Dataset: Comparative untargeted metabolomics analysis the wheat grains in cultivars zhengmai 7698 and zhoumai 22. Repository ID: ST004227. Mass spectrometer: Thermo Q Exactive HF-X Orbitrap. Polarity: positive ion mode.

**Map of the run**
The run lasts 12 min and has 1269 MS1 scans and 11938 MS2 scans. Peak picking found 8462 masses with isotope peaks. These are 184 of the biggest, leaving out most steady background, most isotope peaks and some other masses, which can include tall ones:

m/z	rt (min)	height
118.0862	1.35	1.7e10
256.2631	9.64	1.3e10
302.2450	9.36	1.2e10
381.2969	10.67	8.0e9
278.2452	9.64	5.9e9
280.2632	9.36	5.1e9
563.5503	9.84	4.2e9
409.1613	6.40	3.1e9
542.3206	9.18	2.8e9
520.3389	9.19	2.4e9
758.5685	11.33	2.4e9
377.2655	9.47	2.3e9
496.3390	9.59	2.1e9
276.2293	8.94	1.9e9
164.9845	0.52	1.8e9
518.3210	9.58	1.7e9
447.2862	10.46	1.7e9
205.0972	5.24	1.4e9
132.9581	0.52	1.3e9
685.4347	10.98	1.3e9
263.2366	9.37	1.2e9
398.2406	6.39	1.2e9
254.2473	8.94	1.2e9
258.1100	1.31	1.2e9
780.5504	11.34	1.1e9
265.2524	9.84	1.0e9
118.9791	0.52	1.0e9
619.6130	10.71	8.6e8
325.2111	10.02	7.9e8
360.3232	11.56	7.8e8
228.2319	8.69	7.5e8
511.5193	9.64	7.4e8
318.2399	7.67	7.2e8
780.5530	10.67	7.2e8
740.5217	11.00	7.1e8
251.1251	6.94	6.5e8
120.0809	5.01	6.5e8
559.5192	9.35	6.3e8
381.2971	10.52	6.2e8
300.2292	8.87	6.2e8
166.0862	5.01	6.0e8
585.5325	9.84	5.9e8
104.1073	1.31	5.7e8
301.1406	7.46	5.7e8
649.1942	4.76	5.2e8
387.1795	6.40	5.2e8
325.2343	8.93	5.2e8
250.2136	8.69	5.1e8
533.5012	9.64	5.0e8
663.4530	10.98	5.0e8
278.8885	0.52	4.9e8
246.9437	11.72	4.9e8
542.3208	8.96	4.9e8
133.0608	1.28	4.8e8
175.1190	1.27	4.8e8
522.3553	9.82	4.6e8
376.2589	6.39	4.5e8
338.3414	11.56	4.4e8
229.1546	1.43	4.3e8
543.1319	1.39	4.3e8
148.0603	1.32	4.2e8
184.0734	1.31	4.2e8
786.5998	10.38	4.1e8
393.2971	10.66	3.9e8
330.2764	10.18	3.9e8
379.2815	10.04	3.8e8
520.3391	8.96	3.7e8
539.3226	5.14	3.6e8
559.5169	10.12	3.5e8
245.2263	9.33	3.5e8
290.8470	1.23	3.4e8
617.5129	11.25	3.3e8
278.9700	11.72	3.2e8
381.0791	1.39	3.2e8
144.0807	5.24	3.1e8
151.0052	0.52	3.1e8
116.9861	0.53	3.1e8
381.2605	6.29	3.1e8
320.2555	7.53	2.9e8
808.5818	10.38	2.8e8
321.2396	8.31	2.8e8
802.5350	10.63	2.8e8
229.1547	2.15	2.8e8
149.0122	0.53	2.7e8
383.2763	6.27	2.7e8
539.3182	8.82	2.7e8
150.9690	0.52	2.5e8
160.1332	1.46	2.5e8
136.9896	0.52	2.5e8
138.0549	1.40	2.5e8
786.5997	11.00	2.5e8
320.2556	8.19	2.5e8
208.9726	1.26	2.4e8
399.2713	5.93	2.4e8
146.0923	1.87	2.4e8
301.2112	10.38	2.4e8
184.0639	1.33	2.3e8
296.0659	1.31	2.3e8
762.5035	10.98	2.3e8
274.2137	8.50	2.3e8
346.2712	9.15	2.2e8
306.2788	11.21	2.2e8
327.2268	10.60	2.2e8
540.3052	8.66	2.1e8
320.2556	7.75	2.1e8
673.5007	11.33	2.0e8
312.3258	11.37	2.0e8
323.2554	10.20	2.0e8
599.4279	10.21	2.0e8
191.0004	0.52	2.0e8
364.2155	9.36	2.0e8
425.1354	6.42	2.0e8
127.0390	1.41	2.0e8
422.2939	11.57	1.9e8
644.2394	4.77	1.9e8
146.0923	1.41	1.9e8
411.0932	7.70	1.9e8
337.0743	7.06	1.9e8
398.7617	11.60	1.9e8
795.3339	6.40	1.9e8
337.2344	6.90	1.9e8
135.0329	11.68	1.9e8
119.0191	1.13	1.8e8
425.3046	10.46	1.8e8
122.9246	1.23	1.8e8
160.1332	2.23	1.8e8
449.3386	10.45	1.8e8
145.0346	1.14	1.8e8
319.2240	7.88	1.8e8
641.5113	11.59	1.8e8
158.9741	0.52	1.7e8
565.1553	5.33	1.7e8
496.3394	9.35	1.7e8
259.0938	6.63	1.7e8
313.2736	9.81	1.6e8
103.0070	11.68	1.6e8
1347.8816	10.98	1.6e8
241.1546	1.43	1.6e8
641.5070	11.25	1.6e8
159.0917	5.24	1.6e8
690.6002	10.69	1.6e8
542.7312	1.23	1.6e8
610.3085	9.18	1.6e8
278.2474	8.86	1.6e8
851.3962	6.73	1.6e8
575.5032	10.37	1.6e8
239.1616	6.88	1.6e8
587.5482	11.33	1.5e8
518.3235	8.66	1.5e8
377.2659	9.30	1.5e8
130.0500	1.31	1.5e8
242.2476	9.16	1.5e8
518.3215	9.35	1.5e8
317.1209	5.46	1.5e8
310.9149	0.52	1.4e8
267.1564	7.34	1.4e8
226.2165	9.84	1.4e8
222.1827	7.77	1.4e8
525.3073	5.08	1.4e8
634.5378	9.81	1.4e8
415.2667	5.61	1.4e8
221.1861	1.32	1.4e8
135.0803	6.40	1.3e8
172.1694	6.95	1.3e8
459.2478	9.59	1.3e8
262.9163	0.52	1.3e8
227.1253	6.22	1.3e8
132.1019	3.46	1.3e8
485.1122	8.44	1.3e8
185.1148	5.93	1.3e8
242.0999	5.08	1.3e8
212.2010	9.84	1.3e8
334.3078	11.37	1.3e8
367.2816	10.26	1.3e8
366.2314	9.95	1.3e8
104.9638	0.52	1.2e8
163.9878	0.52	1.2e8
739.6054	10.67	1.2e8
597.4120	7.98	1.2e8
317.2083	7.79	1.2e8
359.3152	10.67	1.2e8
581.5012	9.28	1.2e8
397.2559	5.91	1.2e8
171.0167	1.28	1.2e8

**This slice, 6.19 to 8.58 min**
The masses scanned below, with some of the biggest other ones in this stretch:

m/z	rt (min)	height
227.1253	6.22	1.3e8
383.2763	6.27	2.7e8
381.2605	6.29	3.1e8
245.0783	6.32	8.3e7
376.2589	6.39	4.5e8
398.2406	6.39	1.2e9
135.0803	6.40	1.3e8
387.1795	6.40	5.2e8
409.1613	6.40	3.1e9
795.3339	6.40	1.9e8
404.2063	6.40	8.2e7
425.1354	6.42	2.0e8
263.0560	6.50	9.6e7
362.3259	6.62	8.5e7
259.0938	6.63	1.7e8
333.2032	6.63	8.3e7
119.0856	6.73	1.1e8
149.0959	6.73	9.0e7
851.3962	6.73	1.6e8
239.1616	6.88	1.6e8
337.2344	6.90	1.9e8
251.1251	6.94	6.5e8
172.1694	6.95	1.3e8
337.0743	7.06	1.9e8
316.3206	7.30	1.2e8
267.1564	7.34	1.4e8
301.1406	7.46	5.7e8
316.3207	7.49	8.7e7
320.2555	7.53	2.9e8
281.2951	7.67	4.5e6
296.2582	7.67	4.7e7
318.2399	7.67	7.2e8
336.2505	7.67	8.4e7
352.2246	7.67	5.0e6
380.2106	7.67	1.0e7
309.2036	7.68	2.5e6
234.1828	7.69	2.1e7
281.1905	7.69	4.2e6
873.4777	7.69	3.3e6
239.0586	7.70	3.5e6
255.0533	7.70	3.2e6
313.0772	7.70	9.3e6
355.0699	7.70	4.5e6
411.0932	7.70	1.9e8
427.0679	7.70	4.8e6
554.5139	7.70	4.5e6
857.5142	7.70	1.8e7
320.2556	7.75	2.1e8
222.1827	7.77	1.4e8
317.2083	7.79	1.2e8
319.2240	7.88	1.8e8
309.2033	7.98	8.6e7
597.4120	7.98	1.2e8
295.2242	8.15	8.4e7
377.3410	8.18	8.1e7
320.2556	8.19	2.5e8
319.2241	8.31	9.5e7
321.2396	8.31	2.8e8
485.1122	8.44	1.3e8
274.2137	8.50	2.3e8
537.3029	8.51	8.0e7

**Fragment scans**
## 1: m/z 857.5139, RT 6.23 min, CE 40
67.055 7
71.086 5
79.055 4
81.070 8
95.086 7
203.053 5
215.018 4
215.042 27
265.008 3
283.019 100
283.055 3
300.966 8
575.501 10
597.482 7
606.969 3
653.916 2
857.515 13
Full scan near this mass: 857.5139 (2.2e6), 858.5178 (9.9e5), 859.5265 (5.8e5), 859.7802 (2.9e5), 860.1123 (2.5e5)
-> Ion C43H79NaO13P+, likely [M+Na]+ of C43H79O13P; structure open. This scan alone may not settle the call. Estimated probability 0.73.
Peaks:
857.515 = C43H79NaO13P+ (precursor)
575.501 = C35H68NaO4+
283.019 = C6H13NaO9P+
203.053 = C6H12NaO6+
95.086 = C7H11+
81.070 = C6H9+
71.086 = C5H11+
67.055 = C5H7+

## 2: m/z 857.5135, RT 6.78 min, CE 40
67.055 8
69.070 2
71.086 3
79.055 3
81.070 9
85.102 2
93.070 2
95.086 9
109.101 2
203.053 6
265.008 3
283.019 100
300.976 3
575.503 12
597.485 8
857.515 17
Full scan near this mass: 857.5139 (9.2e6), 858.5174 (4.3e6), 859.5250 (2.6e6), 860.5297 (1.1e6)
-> Ion C43H79NaO13P+, likely [M+Na]+ of C43H79O13P; structure open. Estimated probability 0.98.
Peaks:
857.515 = C43H79NaO13P+ (precursor)
283.019 = C6H13NaO9P+
203.053 = C6H12NaO6+
95.086 = C7H11+
81.070 = C6H9+
67.055 = C5H7+

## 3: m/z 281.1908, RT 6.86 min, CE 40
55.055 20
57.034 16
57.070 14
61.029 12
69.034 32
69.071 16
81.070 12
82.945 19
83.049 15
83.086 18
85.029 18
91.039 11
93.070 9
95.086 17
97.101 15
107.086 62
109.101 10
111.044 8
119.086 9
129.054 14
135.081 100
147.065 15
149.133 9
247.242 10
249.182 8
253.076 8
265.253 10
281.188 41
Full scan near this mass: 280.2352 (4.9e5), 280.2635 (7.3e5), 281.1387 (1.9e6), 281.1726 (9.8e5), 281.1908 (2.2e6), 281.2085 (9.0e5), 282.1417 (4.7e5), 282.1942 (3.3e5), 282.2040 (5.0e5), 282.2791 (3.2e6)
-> By mass alone: 149.133 C11H17+, 119.086 C9H11+, 109.101 C8H13+, 107.086 C8H11+, 97.101 C7H13+, 95.086 C7H11+, 93.070 C7H9+, 91.039 C3H7O3+, 83.086 C6H11+, 83.049 C5H7O+, 81.070 C6H9+, 69.071 C5H9+, 69.034 C4H5O+, 61.029 C2H5O2+, 57.070 C4H9+, 57.034 C3H5O+, 55.055 C4H7+. Ranked ion formulas (unconfirmed): C20H25O+, score 0.28. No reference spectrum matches. The spectrum may be mixed.

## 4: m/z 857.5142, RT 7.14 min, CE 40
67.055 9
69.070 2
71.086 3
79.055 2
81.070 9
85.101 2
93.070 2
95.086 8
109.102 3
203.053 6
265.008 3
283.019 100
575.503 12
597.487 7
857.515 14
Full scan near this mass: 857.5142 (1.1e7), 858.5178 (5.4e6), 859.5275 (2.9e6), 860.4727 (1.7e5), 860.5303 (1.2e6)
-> Ion C43H79NaO13P+, likely [M+Na]+ of C43H79O13P; structure open. Estimated probability 0.98.
Peaks:
857.515 = C43H79NaO13P+ (precursor)
283.019 = C6H13NaO9P+
203.053 = C6H12NaO6+
95.086 = C7H11+
81.070 = C6H9+
67.055 = C5H7+

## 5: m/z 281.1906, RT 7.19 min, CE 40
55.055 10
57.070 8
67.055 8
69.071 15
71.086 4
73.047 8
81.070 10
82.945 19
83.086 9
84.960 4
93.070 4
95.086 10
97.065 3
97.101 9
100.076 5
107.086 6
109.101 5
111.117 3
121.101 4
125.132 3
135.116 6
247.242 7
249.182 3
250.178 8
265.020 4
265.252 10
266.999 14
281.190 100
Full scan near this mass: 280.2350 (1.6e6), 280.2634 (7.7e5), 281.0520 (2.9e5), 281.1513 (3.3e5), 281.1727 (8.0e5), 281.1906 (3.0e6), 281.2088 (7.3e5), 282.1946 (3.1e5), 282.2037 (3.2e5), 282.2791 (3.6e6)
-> By mass alone: 135.116 C10H15+, 121.101 C9H13+, 111.117 C8H15+, 109.101 C8H13+, 107.086 C8H11+, 97.101 C7H13+, 97.065 C6H9O+, 95.086 C7H11+, 93.070 C7H9+, 83.086 C6H11+, 81.070 C6H9+, 71.086 C5H11+, 69.071 C5H9+, 67.055 C5H7+, 57.070 C4H9+, 55.055 C4H7+. No formula scored well. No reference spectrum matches.

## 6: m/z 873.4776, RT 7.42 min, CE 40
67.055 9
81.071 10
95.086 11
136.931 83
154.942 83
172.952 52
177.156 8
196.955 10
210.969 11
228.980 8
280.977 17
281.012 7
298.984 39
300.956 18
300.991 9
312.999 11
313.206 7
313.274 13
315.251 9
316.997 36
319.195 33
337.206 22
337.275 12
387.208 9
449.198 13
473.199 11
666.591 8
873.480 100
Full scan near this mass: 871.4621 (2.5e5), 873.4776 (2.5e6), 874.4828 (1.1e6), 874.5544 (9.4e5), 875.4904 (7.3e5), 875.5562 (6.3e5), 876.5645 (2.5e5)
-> By mass alone: 95.086 C7H11+, 81.071 C6H9+, 67.055 C5H7+. No formula scored well. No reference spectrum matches.

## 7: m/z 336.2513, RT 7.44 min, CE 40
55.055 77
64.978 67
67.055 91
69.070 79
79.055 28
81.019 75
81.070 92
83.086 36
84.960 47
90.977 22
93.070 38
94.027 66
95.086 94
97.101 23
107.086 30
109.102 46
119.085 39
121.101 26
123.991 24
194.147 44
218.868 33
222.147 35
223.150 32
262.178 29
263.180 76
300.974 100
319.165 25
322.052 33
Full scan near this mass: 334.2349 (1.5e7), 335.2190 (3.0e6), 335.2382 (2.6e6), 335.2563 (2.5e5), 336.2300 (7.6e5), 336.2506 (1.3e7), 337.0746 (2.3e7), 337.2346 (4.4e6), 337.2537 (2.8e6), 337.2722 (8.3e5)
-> Best ion formula, uncertain: C18H35NNaO3+. Another ion of the same compound would help confirm this. Estimated probability 0.85.
Peaks:
262.178 = C14H25NNaO2+ loss of C4H10O
222.147 = C11H21NNaO2+ loss of C7H14O
121.101 = C9H13+
119.085 = C9H11+
109.102 = C8H13+
107.086 = C8H11+
97.101 = C7H13+
95.086 = C7H11+
94.027 = C3H5NNaO+
93.070 = C7H9+
83.086 = C6H11+
81.070 = C6H9+
79.055 = C6H7+
69.070 = C5H9+
67.055 = C5H7+
55.055 = C4H7+

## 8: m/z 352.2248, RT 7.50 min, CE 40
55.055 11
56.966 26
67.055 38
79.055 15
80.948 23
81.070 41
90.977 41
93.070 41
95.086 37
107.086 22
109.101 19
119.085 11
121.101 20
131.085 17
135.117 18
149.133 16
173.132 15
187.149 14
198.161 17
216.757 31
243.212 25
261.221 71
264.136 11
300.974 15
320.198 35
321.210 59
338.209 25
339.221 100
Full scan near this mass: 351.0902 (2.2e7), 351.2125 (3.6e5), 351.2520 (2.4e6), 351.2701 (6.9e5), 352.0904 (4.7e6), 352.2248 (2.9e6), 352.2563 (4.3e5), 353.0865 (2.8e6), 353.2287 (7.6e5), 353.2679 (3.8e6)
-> By mass alone: 173.132 C13H17+, 149.133 C11H17+, 135.117 C10H15+, 131.085 C10H11+, 121.101 C9H13+, 119.085 C9H11+, 109.101 C8H13+, 107.086 C8H11+, 95.086 C7H11+, 93.070 C7H9+, 81.070 C6H9+, 79.055 C6H7+, 67.055 C5H7+, 55.055 C4H7+. No formula scored well. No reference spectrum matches. The spectrum may be mixed.

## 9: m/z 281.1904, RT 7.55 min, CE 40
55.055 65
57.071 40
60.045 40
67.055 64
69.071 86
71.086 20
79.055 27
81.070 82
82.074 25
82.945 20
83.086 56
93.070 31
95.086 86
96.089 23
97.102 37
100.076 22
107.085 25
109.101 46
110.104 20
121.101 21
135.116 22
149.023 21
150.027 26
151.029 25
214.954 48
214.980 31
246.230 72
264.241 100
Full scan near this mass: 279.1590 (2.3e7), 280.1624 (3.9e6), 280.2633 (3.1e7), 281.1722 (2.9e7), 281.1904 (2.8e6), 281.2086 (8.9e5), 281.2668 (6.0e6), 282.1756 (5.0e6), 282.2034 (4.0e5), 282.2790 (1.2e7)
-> By mass alone: 135.116 C10H15+, 121.101 C9H13+, 109.101 C8H13+, 107.085 C8H11+, 97.102 C7H13+, 95.086 C7H11+, 93.070 C7H9+, 83.086 C6H11+, 81.070 C6H9+, 79.055 C6H7+, 71.086 C5H11+, 69.071 C5H9+, 67.055 C5H7+, 60.045 C2H6NO+, 57.071 C4H9+, 55.055 C4H7+. No formula scored well. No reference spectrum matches. The spectrum may be mixed.

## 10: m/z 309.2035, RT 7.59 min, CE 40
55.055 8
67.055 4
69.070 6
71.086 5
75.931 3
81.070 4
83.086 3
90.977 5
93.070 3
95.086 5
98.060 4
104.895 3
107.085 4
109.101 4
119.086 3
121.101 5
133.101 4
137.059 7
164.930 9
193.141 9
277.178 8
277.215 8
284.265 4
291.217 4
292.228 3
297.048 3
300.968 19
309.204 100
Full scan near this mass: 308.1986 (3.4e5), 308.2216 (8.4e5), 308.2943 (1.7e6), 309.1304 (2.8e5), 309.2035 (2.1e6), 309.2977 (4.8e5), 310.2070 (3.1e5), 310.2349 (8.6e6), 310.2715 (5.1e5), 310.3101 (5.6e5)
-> Best ion formula, uncertain: C16H30NaO4+. The call may need more than this one scan.

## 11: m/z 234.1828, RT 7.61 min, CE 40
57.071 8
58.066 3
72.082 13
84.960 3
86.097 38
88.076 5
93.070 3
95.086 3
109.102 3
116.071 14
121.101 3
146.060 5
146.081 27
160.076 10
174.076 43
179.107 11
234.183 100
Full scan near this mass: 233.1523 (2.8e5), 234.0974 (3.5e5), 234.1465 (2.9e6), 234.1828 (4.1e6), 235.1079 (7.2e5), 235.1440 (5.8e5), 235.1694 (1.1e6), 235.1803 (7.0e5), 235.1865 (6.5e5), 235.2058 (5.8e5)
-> Composition C13H25NNaO+; not identified further. Another ion of the same compound would help confirm this.

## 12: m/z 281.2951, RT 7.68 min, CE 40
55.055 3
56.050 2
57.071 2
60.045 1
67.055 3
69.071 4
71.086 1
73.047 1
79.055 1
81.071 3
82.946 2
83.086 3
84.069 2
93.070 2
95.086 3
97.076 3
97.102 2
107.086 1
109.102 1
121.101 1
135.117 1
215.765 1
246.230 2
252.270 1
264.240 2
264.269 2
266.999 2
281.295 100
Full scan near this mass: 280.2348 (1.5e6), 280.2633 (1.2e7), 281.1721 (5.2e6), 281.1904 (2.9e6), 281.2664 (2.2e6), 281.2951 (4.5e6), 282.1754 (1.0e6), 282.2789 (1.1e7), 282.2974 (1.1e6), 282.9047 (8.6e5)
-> Best ion formula, uncertain: C18H37N2+. Another ion of the same compound would help confirm this. Estimated probability 0.85. The spectrum may be mixed.
Peaks:
281.295 = C18H37N2+ (precursor)
264.269 = C18H34N+ loss of NH3
252.270 = C17H34N+ loss of CH3N
135.117 = C10H15+
121.101 = C9H13+
109.102 = C8H13+ loss of C10H24N2
107.086 = C8H11+
97.102 = C7H13+ loss of C11H24N2
97.076 = C5H9N2+ loss of C13H28
95.086 = C7H11+ loss of C11H26N2
93.070 = C7H9+
83.086 = C6H11+ loss of C12H26N2
81.071 = C6H9+
79.055 = C6H7+
71.086 = C5H11+
69.071 = C5H9+
67.055 = C5H7+
57.071 = C4H9+
56.050 = C3H6N+
55.055 = C4H7+

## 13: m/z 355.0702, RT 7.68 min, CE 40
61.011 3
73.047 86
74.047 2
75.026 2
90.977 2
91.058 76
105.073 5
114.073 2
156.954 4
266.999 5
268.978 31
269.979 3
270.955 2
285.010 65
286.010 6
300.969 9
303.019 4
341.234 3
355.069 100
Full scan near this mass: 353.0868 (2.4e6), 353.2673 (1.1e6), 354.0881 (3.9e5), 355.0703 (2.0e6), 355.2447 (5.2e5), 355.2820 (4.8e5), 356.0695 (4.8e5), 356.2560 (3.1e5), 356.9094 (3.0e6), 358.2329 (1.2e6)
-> Reads as siloxane background ion. Estimated probability 0.95.

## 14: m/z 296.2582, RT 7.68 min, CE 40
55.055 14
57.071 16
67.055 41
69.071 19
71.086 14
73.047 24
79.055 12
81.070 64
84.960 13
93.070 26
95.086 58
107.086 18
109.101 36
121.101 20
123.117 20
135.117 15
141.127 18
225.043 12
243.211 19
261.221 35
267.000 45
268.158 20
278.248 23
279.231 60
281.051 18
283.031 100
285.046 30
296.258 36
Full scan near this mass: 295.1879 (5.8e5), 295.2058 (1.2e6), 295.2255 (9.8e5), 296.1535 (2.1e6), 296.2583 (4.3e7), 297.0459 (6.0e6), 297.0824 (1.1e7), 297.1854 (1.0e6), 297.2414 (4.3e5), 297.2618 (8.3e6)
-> Composition C18H34NO2+; not identified further. Estimated probability 0.99.
Peaks:
296.258 = C18H34NO2+ (precursor)
279.231 = C18H31O2+ loss of NH3
278.248 = C18H32NO+ loss of H2O
261.221 = C18H29O+ loss of H2O + NH3
243.211 = C18H27+ loss of 2 H2O + NH3
141.127 = C9H17O+ loss of C9H17NO
135.117 = C10H15+ loss of C8H19NO2
123.117 = C9H15+ loss of C9H19NO2
121.101 = C9H13+ loss of C9H21NO2
109.101 = C8H13+ loss of C10H21NO2
107.086 = C8H11+ loss of C10H23NO2
95.086 = C7H11+
93.070 = C7H9+
81.070 = C6H9+
79.055 = C6H7+
71.086 = C5H11+
69.071 = C5H9+
67.055 = C5H7+
57.071 = C4H9+
55.055 = C4H7+

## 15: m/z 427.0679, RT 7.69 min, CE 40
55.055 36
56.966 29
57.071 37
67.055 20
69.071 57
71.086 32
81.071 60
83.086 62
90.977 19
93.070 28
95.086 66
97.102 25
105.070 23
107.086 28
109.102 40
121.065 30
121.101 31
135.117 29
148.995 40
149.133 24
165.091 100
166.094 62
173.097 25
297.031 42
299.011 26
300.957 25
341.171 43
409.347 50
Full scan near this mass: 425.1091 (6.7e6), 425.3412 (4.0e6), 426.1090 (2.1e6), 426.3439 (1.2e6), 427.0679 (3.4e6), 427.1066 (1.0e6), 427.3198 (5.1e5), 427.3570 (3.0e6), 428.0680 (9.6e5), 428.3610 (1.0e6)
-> By mass alone: 149.133 C11H17+, 135.117 C10H15+, 121.101 C9H13+, 109.102 C8H13+, 107.086 C8H11+, 105.070 C8H9+, 97.102 C7H13+, 95.086 C7H11+, 93.070 C7H9+, 83.086 C6H11+, 81.071 C6H9+, 71.086 C5H11+, 69.071 C5H9+, 67.055 C5H7+, 57.071 C4H9+, 55.055 C4H7+. No formula scored well. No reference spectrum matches. The spectrum may be mixed.

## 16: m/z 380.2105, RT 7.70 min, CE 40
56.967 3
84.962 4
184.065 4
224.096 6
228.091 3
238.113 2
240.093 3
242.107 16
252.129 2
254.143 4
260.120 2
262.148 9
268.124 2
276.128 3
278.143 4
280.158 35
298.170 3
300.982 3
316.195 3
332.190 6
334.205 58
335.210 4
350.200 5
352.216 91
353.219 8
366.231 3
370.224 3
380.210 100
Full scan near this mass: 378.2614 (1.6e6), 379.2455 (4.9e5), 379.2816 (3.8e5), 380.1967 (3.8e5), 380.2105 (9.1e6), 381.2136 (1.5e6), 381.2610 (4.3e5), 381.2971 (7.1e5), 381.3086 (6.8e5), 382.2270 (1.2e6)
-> Neutral losses: CO to 352.216, CH2O2 to 334.205. Ranked ion formulas (unconfirmed): C17H34NO6S+, score 0.66. Top candidate: [M+H]+ of C17H33NO6S. Assuming C17H34NO6S+: fragment formulas: 352.216 C16H34NO5S+, 350.200 C16H32NO5S+, 334.205 C16H32NO4S+, 332.190 C16H30NO4S+, 280.158 C12H26NO4S+, 278.143 C12H24NO4S+, 262.148 C12H24NO3S+, 254.143 C10H24NO4S+, 242.107 C8H20NO5S+, 224.096 C8H18NO4S+. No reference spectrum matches.

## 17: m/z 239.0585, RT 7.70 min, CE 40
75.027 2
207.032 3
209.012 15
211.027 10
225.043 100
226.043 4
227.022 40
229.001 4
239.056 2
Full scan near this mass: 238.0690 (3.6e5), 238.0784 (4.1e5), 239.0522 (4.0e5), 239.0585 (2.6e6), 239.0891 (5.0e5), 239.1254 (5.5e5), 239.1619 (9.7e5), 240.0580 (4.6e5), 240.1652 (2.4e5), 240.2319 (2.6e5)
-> Reads as siloxane background ion. Estimated probability 0.95.

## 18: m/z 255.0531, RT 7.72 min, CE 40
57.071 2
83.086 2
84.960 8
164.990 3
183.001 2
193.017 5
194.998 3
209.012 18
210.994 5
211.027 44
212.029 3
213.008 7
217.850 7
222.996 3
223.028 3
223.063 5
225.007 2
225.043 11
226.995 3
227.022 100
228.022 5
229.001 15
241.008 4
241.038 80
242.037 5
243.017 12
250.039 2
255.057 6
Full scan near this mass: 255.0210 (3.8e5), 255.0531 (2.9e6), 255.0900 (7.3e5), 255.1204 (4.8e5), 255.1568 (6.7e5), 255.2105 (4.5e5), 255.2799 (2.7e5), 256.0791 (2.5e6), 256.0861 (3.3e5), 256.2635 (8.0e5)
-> Neutral losses: C2H4 to 227.022. Ranked ion formulas (unconfirmed): C11H12ClN2O3+, score 0.45; C8H15O7S+, score 0.22; C10H12N2O4P+, score 0.20. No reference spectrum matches. The spectrum may be mixed.

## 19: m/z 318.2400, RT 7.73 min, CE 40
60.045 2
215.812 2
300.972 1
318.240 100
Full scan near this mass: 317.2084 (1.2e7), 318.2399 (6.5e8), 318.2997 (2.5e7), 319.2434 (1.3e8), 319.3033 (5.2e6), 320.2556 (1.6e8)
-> Composition C18H33NNaO2+; not identified further. Another ion of the same compound would help confirm this.

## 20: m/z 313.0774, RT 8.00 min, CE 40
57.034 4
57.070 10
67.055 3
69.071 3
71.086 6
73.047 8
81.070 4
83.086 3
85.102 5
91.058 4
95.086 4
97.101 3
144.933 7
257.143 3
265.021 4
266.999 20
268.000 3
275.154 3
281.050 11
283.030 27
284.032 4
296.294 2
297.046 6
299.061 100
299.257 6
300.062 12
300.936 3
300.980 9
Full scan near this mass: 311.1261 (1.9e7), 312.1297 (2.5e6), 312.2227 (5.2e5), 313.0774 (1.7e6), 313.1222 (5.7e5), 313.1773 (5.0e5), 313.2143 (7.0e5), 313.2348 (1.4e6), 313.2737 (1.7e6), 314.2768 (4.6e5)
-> By mass alone: 71.086 C5H11+, 57.070 C4H9+. No formula scored well. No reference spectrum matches. The spectrum may be mixed.

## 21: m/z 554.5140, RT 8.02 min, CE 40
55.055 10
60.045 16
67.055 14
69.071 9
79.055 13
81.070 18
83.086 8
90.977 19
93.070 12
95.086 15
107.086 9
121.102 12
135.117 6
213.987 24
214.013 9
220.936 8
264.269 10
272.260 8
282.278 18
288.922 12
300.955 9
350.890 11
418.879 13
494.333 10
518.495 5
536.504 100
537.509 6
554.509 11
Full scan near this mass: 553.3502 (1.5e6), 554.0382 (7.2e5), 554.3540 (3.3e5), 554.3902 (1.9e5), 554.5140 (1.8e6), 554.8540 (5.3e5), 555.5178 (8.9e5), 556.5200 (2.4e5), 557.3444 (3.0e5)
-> Likely the lipid Cer 34:1;O3 (C34H67NO4, [M+H]+). Estimated probability 0.82. The spectrum may be mixed.
Peaks:
536.504 = C34H66NO3+ loss of H2O
518.495 = C34H64NO2+ loss of 2 H2O
282.278 = C18H36NO+
272.260 = C16H34NO2+
264.269 = C18H34N+
135.117 = C10H15+
121.102 = C9H13+
107.086 = C8H11+
95.086 = C7H11+
93.070 = C7H9+
83.086 = C6H11+
81.070 = C6H9+
79.055 = C6H7+
69.071 = C5H9+
67.055 = C5H7+
60.045 = C2H6NO+
55.055 = C4H7+

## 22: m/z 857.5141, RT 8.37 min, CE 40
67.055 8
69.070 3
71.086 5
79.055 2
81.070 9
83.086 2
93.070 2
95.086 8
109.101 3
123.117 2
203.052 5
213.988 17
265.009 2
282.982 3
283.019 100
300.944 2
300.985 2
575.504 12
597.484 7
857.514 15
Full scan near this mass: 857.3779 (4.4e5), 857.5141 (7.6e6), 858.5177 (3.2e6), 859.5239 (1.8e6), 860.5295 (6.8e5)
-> Ion C43H79NaO13P+, likely [M+Na]+ of C43H79O13P; structure open. Estimated probability 0.91. Likely class: Glycerophospholipids. This scan alone may not settle the call.
Peaks:
857.514 = C43H79NaO13P+ (precursor)
283.019 = C6H13NaO9P+
203.052 = C6H12NaO6+
95.086 = C7H11+
81.070 = C6H9+
71.086 = C5H11+
67.055 = C5H7+

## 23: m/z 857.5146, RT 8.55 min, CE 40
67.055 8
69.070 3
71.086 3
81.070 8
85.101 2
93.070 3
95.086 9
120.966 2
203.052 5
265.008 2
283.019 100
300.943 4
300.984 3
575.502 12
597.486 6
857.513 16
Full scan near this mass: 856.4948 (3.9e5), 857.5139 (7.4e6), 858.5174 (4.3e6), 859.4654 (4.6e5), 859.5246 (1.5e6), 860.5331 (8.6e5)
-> Ion C43H79NaO13P+, likely [M+Na]+ of C43H79O13P; structure open. Estimated probability 0.98. Likely class: Glycerophospholipids.
Peaks:
857.513 = C43H79NaO13P+ (precursor)
283.019 = C6H13NaO9P+
203.052 = C6H12NaO6+
95.086 = C7H11+
81.070 = C6H9+
67.055 = C5H7+

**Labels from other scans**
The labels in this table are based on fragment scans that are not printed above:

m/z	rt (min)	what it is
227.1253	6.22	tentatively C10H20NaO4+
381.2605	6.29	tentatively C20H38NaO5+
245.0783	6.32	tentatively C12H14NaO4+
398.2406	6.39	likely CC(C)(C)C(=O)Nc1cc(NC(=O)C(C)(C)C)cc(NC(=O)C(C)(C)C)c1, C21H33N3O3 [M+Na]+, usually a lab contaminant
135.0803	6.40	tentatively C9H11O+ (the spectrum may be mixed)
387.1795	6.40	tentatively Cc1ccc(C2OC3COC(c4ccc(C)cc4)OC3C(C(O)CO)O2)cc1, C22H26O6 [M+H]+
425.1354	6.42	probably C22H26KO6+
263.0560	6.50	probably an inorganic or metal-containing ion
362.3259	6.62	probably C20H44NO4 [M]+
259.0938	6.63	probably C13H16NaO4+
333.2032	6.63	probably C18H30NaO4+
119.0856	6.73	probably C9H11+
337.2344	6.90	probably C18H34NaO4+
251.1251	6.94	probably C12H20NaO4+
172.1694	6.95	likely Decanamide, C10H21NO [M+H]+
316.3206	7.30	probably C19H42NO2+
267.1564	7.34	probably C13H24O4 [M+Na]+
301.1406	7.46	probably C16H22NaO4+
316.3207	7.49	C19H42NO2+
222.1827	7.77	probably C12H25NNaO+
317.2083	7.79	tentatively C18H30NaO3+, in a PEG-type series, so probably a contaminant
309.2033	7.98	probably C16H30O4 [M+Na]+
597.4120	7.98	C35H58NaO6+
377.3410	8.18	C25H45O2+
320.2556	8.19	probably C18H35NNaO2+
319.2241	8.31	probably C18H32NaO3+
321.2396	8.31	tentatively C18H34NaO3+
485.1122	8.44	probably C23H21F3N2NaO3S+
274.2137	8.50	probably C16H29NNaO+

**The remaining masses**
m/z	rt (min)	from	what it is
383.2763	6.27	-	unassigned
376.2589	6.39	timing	probably [M+H]+ of the molecule that gives 398.2406 (C21H33N3O3), usually a lab contaminant
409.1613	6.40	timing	probably [M+Na]+ of the molecule that gives 387.1795 (C22H26O6)
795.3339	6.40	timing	probably [2M+Na]+ of the molecule that gives 387.1795 (C22H26O6)
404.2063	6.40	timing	probably [M+NH4]+ of the molecule that gives 387.1795 (C22H26O6)
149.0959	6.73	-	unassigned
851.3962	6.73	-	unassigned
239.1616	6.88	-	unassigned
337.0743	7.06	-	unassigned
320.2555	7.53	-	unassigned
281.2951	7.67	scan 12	tentatively C18H37N2+ (the spectrum may be mixed)
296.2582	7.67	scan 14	C18H34NO2+
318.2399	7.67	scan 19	probably C18H33NNaO2+
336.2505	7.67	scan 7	tentatively C18H35NNaO3+
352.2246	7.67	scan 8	unassigned
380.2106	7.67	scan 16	unassigned
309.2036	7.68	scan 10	tentatively C16H30NaO4+
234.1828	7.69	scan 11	probably C13H25NNaO+
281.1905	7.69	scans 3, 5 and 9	unassigned
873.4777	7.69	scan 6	unassigned
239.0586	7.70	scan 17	probably a siloxane background ion
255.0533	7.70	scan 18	unassigned
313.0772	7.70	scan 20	unassigned
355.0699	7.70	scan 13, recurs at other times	probably a siloxane background ion (perhaps background, or a peak's tail)
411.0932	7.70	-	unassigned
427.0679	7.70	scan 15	unassigned
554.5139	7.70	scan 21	likely Cer 34:1;O3, C34H67NO4 [M+H]+ (the spectrum may be mixed)
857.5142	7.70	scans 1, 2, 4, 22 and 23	probably C43H79O13P [M+Na]+
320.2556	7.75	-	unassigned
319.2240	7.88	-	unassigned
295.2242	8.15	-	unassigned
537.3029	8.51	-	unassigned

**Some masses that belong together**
- At 6.39 min, 2 masses probably come from one molecule, likely CC(C)(C)C(=O)Nc1cc(NC(=O)C(C)(C)C)cc(NC(=O)C(C)(C)C)c1 (C21H33N3O3), usually a lab contaminant: 398.2406 [M+Na]+ and 376.2589 [M+H]+.
- At 6.40 min, 4 masses probably come from one molecule, tentatively Cc1ccc(C2OC3COC(c4ccc(C)cc4)OC3C(C(O)CO)O2)cc1 (C22H26O6): 387.1795 [M+H]+, 409.1613 [M+Na]+, 404.2063 [M+NH4]+ and 795.3339 [2M+Na]+.